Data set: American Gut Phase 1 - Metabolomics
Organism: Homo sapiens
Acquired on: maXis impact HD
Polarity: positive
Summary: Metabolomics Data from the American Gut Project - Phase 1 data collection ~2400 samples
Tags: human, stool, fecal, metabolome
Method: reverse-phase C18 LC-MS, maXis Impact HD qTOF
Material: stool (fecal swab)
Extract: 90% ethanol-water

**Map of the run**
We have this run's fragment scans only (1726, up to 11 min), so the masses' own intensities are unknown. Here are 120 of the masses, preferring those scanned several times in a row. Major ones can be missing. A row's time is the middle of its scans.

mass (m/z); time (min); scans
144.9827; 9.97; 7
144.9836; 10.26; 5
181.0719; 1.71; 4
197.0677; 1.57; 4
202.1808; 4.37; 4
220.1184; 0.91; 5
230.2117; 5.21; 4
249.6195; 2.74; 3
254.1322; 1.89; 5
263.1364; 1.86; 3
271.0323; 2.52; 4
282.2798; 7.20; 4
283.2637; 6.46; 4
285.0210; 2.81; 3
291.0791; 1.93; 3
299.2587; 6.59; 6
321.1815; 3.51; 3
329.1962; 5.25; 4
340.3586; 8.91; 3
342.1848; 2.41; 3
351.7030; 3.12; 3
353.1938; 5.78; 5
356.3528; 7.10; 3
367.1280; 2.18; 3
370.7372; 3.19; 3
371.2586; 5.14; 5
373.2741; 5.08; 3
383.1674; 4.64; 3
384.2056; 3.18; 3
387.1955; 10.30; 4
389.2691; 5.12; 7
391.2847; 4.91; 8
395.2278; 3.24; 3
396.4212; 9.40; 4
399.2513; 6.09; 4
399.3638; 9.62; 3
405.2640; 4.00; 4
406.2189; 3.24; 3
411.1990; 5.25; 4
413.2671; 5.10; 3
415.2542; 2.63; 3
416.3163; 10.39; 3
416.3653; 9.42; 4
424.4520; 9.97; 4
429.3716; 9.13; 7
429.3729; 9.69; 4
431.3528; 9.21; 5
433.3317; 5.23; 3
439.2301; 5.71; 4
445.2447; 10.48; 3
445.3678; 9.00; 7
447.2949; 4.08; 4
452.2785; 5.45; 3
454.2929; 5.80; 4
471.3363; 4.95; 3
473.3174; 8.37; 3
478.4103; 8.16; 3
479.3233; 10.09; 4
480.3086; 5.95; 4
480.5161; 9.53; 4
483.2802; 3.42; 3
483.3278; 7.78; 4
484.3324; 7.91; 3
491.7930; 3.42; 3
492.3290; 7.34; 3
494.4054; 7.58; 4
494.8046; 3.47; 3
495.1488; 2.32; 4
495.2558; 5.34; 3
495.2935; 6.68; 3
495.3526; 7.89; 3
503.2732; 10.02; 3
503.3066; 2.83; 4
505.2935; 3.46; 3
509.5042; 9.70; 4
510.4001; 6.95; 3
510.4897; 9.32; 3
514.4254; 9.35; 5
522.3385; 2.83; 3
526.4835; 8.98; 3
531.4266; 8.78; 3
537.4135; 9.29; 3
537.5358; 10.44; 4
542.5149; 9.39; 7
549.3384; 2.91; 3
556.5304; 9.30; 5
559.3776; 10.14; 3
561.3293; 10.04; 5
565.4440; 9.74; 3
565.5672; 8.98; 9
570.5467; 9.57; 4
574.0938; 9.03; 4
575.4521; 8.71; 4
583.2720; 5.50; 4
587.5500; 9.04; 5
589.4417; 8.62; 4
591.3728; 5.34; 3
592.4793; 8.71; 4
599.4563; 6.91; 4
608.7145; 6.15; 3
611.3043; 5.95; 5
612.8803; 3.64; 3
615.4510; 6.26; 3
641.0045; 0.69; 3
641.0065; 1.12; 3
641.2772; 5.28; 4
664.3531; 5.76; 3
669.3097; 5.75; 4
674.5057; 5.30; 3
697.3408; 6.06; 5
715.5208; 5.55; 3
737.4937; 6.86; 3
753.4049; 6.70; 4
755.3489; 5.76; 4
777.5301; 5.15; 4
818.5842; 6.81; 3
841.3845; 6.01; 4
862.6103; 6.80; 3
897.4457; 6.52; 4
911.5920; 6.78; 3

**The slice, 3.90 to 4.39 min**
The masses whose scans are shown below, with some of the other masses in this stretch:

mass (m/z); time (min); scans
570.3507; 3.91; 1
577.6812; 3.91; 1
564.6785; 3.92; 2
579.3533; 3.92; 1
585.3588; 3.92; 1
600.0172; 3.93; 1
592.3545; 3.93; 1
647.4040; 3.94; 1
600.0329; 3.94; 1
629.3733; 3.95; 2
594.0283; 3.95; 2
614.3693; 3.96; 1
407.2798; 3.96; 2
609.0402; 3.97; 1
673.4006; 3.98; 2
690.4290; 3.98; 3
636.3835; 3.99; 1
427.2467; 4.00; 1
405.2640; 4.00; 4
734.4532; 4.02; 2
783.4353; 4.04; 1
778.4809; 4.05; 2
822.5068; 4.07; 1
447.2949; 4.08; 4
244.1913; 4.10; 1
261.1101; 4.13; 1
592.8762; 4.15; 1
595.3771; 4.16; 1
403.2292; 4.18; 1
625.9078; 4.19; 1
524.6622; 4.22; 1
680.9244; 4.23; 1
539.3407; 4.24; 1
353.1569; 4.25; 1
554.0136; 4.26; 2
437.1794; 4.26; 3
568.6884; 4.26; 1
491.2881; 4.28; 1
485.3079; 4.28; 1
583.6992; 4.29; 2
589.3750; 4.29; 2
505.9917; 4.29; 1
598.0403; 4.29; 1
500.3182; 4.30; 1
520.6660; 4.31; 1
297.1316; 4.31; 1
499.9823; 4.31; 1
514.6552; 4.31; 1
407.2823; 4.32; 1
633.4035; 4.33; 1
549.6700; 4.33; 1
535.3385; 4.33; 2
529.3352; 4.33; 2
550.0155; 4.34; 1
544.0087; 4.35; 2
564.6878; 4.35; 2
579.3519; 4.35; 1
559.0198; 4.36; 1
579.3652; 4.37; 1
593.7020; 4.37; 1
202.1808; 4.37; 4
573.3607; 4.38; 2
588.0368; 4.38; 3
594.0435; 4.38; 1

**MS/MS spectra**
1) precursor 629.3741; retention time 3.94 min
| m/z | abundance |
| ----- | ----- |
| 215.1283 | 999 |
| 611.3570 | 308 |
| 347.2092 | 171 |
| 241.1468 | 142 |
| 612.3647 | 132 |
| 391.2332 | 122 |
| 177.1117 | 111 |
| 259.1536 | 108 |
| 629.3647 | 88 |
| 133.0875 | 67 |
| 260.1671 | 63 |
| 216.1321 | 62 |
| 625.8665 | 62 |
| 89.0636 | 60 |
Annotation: Likely formula C29H56O14 ([M+H]+, ion C29H57O14+). A better scan would help confirm this. (p = 0.75).
Possible structures for C29H56O14 [M+H]+ (probability):
- C#CCOCCOCCOCCOCCOCCOCCOCCOCCOCCOCCOCCOCCOCCO (35%)
- something else (65%)
Annotated peaks:
- 391.2332 = C19H35O8+
- 259.1536 = C13H23O5+
- 215.1283 = C11H19O4+

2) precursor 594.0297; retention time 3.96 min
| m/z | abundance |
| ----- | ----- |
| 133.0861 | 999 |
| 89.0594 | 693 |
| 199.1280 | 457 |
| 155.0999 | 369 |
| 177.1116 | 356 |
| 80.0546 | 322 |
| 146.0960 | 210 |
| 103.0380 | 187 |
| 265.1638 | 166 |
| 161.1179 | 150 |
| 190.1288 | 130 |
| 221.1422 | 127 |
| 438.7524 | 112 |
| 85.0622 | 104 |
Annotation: Small ions: 161.1179 C8H17O3+, 146.0960 C10H12N+, 89.0594 C4H9O2+. Possible markers: 89.0594 (polyethylene glycol unit).

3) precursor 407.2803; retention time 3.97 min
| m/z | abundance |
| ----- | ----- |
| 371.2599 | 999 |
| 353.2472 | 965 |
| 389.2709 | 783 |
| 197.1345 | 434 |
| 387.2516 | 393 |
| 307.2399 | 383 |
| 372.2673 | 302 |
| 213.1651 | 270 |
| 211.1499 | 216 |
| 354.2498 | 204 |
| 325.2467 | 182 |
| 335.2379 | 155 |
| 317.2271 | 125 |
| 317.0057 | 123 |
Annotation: Ion formula C24H39O5+; adduct and structure open.

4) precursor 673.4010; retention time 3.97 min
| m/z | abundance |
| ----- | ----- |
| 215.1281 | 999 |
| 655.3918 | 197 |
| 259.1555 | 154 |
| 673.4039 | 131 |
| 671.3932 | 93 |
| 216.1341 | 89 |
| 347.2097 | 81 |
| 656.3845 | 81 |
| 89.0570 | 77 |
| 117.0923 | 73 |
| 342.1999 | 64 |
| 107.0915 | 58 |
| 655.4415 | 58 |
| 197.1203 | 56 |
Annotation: Ion formula probably C31H61O15+. A better scan would help confirm this. (p = 0.81).
Possible structures for C31H60O15 [M+H]+ (probability):
- C#CCOCCOCCOCCOCCOCCOCCOCCOCCOCCOCCOCCOCCOCCOCCO (10%)
- something else (90%)
Annotated peaks:
- 673.4039 = C31H61O15+ (precursor)
- 655.3918 = C31H59O14+ (loss of H2O)
- 259.1555 = C13H23O5+
- 215.1281 = C11H19O4+

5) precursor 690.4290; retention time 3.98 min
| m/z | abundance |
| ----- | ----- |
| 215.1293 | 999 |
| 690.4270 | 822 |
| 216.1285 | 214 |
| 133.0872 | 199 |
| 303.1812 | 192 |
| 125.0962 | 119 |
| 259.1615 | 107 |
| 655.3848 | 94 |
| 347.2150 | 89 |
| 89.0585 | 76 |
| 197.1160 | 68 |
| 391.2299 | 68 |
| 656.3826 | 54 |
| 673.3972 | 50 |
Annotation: Ion formula probably C31H64NO15+. Another ion of the same compound would help confirm this.

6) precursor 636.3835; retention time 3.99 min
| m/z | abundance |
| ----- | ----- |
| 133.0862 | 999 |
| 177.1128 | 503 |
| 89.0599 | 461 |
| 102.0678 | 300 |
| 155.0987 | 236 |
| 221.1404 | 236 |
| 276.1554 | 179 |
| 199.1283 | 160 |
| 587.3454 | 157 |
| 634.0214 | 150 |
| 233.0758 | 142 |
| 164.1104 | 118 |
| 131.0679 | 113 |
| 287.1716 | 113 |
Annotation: Small ions: 89.0599 C4H9O2+. Possible markers: 89.0599 (polyethylene glycol unit).

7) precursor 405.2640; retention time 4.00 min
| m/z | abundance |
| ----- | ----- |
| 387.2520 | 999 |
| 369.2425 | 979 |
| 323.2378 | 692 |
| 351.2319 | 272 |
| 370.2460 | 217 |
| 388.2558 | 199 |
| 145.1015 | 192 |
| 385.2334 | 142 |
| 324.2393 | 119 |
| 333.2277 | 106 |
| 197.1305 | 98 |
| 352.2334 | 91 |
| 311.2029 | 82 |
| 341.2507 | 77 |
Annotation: Likely formula C24H36O5 ([M+H]+, ion C24H37O5+). (p = 0.94). Class: Steroids and steroid derivatives.
Possible structures for C24H36O5 [M+H]+ (probability):
- 7beta-hydroxy-3,12-dioxo-5beta-cholan-24-oate, CC(CCC(=O)O)C1CCC2C3C(O)CC4CC(=O)CCC4(C)C3CC(=O)C12C (19%)
- 3alpha-Hydroxy-1,7-dioxo-5beta-cholan-24-oic Acid, CC(CCC(=O)O)C1CCC2C3C(=O)CC4CC(O)CC(=O)C4(C)C3CCC12C (5%)
- 6,7-diketolithocholic acid, CC(CCC(=O)O)C1CCC2C3C(=O)C(=O)C4CC(O)CCC4(C)C3CCC12C (5%)
- 2beta,3beta-Dihydroxy-6-oxo-5alpha-chol-7-en-24-oic acid, CC(CCC(=O)O)C1CCC2C3=CC(=O)C4CC(O)C(O)CC4(C)C3CCC21C (3%)
- something else (68%)
Annotated peaks:
- 387.2520 = C24H35O4+ (loss of H2O)
- 369.2425 = C24H33O3+ (loss of 2 H2O)
- 351.2319 = C24H31O2+ (loss of 3 H2O)
- 323.2378 = C23H31O+
- 145.1015 = C11H13+

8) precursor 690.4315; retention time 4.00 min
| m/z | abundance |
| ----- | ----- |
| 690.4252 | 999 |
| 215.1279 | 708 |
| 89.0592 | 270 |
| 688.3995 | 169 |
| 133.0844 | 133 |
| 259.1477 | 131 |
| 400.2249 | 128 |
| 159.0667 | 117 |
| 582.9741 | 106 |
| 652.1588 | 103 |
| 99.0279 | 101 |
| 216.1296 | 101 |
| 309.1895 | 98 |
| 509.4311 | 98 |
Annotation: Small ions: 159.0667 C8H7N4+, 89.0592 C4H9O2+. Possible markers: 89.0592 (polyethylene glycol unit).

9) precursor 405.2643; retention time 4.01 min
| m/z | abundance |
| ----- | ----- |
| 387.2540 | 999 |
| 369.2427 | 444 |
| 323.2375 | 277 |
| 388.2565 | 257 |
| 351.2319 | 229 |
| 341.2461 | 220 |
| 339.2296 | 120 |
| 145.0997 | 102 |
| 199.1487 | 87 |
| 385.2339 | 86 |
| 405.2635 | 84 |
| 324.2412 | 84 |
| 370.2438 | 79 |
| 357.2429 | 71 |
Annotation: Likely formula C24H36O5 ([M+H]+, ion C24H37O5+). A better scan would help confirm this. (p = 0.76).
Possible structures for C24H36O5 [M+H]+ (probability):
- 3alpha,11-Dihydroxy-12-oxo-5beta-chol-9(11)-en-24-oic Acid, CC(CCC(=O)O)C1CCC2C3CCC4CC(O)CCC4(C)C3=C(O)C(=O)C12C (4%)
- 3alpha-Hydroxy-1,7-dioxo-5beta-cholan-24-oic Acid, CC(CCC(=O)O)C1CCC2C3C(=O)CC4CC(O)CC(=O)C4(C)C3CCC12C (4%)
- 2beta,3beta-Dihydroxy-6-oxo-5alpha-chol-7-en-24-oic acid, CC(CCC(=O)O)C1CCC2C3=CC(=O)C4CC(O)C(O)CC4(C)C3CCC21C (3%)
- something else (89%)
Annotated peaks:
- 405.2635 = C24H37O5+ (precursor)
- 387.2540 = C24H35O4+ (loss of H2O)
- 369.2427 = C24H33O3+ (loss of 2 H2O)
- 357.2429 = C23H33O3+ (loss of CH4O2)
- 351.2319 = C24H31O2+ (loss of 3 H2O)
- 323.2375 = C23H31O+
- 199.1487 = C15H19+

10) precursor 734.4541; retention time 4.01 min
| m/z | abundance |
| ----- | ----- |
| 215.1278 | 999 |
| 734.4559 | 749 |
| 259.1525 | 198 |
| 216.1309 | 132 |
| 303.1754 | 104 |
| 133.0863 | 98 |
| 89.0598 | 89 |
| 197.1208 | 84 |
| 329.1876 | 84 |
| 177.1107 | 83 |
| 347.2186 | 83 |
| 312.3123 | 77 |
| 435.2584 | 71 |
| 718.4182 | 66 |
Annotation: Likely formula C33H64O16 ([M+NH4]+, ion C33H68NO16+). A better scan would help confirm this. (p = 0.88).
Possible structures for C33H64O16 [M+NH4]+ (probability):
- O=C(O)CCCCCCCC(=O)OCCOCCOCCOCCOCCOCCOCCOCCOCCOCCOCCOCCO (in silico) (16%)
- something else (84%)
Annotated peaks:
- 734.4559 = C33H68NO16+ (precursor)
- 303.1754 = C22H23O+
- 215.1278 = C11H19O4+
- 89.0598 = C4H9O2+

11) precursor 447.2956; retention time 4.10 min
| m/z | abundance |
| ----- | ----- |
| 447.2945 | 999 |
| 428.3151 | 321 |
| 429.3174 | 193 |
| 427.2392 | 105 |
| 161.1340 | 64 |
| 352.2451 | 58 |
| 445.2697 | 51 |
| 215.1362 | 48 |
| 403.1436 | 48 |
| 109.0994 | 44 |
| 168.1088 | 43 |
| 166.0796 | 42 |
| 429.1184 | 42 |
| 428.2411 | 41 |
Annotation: Not annotated.

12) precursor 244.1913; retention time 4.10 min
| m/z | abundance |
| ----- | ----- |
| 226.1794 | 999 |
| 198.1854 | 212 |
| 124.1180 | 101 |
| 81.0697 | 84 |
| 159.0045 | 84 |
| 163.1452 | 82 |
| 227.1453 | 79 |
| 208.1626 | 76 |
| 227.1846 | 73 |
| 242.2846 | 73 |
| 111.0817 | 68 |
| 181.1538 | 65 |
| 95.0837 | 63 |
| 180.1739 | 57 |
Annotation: Tentatively N-Undecanoylglycine, CCCCCCCCCCC(=O)NCC(=O)O or a related isomer (C13H25NO3, [M+H]+).

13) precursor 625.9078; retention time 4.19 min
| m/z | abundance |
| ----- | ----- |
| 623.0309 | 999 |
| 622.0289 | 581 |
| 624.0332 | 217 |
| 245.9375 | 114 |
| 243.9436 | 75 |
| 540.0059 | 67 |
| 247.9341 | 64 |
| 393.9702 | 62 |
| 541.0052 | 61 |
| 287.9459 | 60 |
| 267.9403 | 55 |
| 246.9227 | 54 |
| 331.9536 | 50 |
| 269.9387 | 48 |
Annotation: Likely inorganic or metal-containing ion. (p = 0.65)

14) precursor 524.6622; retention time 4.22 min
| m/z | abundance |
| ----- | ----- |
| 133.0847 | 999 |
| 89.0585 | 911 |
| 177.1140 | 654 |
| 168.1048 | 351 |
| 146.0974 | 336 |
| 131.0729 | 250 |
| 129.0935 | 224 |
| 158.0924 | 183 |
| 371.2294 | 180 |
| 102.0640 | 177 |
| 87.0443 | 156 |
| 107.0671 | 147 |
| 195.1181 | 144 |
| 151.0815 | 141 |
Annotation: Small ions: 158.0924 C6H12N3O2+, 87.0443 C4H7O2+.

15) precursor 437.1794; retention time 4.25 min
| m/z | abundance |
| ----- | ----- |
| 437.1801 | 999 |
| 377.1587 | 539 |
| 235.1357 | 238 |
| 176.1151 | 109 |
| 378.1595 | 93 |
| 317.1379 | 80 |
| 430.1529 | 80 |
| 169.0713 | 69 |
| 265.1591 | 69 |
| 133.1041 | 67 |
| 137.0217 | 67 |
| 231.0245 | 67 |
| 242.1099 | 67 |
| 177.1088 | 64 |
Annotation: Ion formula probably C20H30NaO9+. A better scan would help confirm this.

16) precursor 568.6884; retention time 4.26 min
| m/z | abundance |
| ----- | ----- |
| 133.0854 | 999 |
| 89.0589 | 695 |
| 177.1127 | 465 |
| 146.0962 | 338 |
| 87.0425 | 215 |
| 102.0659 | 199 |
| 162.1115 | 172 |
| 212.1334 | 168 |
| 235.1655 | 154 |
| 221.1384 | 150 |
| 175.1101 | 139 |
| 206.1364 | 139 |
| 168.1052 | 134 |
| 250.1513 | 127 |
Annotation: Small ions: 146.0962 C10H12N+, 102.0659 C3H8N3O+.

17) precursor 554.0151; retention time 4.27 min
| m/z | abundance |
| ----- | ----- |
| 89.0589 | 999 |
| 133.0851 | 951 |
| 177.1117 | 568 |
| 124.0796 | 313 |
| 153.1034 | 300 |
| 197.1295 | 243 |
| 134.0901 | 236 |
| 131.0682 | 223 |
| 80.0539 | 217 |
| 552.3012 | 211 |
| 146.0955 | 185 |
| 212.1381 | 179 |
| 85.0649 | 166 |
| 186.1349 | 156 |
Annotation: Small ions: 85.0649 C5H9O+.

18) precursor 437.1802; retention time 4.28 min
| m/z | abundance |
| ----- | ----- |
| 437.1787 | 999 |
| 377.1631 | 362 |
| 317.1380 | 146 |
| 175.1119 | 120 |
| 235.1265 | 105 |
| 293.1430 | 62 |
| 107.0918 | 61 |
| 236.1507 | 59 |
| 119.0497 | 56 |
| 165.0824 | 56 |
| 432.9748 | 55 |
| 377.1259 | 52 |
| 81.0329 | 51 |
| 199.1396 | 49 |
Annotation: Ion formula probably C20H30NaO9+. A better scan would help confirm this.

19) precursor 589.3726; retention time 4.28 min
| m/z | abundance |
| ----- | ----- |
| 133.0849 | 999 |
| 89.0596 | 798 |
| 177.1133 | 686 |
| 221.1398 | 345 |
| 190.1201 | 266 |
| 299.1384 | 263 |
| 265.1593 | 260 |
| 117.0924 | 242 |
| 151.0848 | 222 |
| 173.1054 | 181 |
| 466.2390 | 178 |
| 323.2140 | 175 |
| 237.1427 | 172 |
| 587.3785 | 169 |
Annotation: Small ions: 89.0596 C4H9O2+. Possible markers: 89.0596 (polyethylene glycol unit).

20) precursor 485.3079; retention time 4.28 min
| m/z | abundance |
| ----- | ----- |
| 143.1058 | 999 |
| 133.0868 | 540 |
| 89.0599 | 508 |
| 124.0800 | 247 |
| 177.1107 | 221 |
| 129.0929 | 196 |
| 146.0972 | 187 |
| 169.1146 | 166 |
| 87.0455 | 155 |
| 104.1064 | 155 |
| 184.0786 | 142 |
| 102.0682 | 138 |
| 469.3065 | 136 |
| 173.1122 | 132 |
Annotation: Small ions: 146.0972 C10H12N+, 89.0599 C4H9O2+. Possible markers: 89.0599 (polyethylene glycol unit).

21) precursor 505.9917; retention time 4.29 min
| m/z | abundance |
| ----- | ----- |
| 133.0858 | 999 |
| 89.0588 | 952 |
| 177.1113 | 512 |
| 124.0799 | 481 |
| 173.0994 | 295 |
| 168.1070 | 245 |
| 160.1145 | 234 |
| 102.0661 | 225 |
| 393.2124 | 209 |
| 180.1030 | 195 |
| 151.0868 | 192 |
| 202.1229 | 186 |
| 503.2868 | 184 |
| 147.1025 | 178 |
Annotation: Small ions: 151.0868 C8H11N2O+, 102.0661 C3H8N3O+.

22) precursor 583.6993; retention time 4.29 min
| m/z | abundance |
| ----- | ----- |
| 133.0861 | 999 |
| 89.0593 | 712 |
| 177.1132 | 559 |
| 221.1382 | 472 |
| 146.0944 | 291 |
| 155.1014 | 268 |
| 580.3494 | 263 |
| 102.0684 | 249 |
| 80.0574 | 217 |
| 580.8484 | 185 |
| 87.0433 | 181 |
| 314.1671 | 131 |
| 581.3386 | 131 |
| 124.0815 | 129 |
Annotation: Small ions: 89.0593 C4H9O2+. Possible markers: 89.0593 (polyethylene glycol unit).

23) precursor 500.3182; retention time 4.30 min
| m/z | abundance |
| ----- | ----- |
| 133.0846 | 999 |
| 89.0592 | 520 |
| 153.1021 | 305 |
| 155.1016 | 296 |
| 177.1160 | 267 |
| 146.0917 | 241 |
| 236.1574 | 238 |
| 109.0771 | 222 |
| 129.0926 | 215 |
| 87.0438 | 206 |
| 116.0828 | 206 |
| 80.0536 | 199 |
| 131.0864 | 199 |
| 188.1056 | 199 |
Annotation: Small ions: 131.0864 C10H11+, 89.0592 C4H9O2+, 87.0438 C4H7O2+. Possible markers: 89.0592 (polyethylene glycol unit).

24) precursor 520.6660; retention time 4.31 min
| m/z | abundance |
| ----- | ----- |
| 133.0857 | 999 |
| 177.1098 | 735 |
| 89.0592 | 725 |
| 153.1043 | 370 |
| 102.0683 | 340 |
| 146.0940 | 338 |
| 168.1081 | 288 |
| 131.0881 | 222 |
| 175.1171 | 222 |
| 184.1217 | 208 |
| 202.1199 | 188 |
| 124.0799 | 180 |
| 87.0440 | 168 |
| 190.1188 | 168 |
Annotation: Small ions: 89.0592 C4H9O2+, 87.0440 C4H7O2+. Possible markers: 89.0592 (polyethylene glycol unit).

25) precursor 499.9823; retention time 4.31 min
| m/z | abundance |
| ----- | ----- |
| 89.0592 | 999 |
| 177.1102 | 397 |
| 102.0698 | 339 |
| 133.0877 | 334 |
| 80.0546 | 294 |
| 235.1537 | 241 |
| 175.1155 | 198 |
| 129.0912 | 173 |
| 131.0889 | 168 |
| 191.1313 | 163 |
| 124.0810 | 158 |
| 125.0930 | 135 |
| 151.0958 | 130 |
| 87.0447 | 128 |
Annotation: Small ions: 129.0912 C7H13O2+, 89.0592 C4H9O2+, 87.0447 C4H7O2+. Possible markers: 89.0592 (polyethylene glycol unit).

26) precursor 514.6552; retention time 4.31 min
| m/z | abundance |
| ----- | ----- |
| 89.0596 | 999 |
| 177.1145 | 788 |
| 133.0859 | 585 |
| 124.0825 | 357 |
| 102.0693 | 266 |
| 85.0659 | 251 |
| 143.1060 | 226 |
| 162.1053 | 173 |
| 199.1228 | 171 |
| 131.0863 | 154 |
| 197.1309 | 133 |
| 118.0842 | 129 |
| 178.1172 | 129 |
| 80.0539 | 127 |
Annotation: Small ions: 131.0863 C10H11+, 89.0596 C4H9O2+. Possible markers: 89.0596 (polyethylene glycol unit).

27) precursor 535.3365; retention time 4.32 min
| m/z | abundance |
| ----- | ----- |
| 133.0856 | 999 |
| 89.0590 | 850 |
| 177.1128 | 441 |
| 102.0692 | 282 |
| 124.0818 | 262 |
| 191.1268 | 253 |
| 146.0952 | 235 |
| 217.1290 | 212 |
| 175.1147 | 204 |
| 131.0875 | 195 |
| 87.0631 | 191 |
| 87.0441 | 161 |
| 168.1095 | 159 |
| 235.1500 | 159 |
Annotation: Small ions: 87.0441 C4H7O2+.

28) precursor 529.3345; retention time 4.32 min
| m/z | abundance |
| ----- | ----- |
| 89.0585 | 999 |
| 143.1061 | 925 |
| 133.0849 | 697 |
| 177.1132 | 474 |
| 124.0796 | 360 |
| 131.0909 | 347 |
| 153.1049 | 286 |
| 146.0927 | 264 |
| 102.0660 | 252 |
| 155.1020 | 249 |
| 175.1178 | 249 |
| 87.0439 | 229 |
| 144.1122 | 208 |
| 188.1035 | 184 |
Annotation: Small ions: 146.0927 C5H12N3O2+, 102.0660 C3H8N3O+, 87.0439 C4H7O2+.

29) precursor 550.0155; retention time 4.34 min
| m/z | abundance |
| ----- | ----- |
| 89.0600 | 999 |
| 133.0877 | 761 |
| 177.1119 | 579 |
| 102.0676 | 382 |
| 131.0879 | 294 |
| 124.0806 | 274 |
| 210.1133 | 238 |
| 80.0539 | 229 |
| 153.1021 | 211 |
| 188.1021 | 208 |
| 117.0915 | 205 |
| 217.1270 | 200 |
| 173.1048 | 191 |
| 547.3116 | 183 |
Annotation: Small ions: 117.0915 C6H13O2+, 89.0600 C4H9O2+. Possible markers: 89.0600 (polyethylene glycol unit).

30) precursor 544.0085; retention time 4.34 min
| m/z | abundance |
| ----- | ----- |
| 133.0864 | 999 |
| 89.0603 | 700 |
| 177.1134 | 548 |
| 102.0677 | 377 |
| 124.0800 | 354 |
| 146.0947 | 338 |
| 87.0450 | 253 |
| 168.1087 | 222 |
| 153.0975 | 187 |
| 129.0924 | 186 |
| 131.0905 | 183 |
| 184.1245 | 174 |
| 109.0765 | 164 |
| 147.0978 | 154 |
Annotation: Small ions: 109.0765 C6H9N2+, 89.0603 C4H9O2+. Possible markers: 89.0603 (polyethylene glycol unit).

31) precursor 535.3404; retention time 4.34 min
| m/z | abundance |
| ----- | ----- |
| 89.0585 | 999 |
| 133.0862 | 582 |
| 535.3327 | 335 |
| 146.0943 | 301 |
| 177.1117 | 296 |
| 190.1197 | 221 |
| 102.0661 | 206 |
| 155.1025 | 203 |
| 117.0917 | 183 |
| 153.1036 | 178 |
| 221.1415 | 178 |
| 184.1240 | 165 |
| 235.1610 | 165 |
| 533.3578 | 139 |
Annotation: Small ions: 117.0917 C6H13O2+, 102.0661 C3H8N3O+.

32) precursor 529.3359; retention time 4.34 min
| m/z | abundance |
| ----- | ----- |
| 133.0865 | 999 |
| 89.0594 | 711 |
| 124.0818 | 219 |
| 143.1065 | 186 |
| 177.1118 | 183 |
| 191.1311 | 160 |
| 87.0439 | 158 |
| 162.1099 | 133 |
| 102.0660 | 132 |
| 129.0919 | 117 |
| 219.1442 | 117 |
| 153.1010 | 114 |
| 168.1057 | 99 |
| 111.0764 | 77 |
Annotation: Small ions: 129.0919 C7H13O2+, 102.0660 C3H8N3O+, 89.0594 C4H9O2+, 87.0439 C4H7O2+. Possible markers: 89.0594 (polyethylene glycol unit).

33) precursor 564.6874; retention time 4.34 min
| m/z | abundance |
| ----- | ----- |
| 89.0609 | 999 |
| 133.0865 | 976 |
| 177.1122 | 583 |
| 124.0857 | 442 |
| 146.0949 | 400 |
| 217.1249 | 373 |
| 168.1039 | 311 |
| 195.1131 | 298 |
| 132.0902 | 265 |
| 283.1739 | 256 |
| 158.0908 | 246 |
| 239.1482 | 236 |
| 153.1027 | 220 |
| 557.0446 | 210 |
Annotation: Small ions: 153.1027 C8H13N2O+.

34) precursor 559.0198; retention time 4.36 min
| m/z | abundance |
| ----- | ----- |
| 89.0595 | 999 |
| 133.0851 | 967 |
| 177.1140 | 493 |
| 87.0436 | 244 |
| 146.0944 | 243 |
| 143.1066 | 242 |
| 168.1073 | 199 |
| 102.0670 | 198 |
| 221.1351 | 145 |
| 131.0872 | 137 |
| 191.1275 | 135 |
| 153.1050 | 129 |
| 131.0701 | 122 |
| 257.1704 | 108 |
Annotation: Small ions: 89.0595 C4H9O2+, 87.0436 C4H7O2+. Possible markers: 89.0595 (polyethylene glycol unit).

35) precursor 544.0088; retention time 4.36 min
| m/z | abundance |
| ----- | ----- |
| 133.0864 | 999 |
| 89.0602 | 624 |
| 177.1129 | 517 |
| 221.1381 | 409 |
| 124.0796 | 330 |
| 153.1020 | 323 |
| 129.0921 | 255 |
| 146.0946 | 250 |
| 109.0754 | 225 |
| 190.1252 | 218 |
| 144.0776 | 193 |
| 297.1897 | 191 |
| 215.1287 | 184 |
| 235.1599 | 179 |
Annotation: Small ions: 89.0602 C4H9O2+. Possible markers: 89.0602 (polyethylene glycol unit).

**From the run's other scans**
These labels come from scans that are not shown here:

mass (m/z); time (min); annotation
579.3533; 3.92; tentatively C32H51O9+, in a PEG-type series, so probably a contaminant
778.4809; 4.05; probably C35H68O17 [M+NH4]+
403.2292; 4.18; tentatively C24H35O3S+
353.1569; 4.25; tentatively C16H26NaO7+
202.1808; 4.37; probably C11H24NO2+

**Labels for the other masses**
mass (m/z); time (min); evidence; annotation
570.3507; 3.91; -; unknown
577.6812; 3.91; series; likely an ethoxylated polymer, in a series with steps of C2H4O
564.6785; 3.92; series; likely an ethoxylated polymer, in a series with steps of C2H4O
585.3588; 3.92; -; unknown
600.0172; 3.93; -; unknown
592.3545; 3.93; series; likely an ethoxylated polymer, in a series with steps of C2H4O
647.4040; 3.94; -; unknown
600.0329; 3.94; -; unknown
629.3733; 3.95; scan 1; probably C29H56O14 [M+H]+
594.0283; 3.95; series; likely an ethoxylated polymer, in a series with steps of C2H4O
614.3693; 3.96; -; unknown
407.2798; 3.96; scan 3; probably C24H39O5+
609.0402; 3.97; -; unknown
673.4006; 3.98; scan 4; tentatively C31H61O15+
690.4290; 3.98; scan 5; tentatively C31H64NO15+
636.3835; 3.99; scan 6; unknown
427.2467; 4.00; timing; probably [M+Na]+ of the molecule that gives 405.2640 (C24H36O5)
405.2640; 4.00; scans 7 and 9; probably C24H36O5 [M+H]+
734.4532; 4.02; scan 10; probably C33H64O16 [M+NH4]+
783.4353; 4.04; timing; probably [M+Na]+ of the molecule that gives 778.4809 (C35H68O17)
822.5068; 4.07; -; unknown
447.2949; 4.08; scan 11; unknown
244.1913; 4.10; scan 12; tentatively N-Undecanoylglycine or an isomer, C13H25NO3 [M+H]+
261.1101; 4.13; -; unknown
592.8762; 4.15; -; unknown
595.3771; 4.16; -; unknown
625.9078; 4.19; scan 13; probably an inorganic or metal-containing ion
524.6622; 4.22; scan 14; unknown
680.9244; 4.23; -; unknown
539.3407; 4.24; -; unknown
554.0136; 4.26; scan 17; unknown
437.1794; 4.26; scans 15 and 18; tentatively C20H30NaO9+
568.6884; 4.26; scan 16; unknown
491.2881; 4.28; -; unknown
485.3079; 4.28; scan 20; unknown
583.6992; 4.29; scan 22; unknown
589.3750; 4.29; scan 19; unknown
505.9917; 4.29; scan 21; unknown
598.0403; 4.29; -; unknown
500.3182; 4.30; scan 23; unknown
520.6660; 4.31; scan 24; unknown
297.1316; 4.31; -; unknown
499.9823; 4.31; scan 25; unknown
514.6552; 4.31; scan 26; unknown
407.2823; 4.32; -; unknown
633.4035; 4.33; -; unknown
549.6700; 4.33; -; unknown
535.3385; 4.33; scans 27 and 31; unknown
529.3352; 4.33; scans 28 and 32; unknown
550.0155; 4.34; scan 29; unknown
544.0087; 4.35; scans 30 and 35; unknown
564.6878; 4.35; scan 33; unknown
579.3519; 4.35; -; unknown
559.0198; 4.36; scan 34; unknown
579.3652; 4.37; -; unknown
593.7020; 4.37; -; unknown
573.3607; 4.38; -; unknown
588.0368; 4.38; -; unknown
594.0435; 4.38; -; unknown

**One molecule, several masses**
- At 4.00 min, 2 masses probably come from one molecule, C24H36O5: 405.2640 [M+H]+ and 427.2467 [M+Na]+.
- At 4.05 min, 2 masses probably come from one molecule, C35H68O17: 778.4809 [M+NH4]+ and 783.4353 [M+Na]+.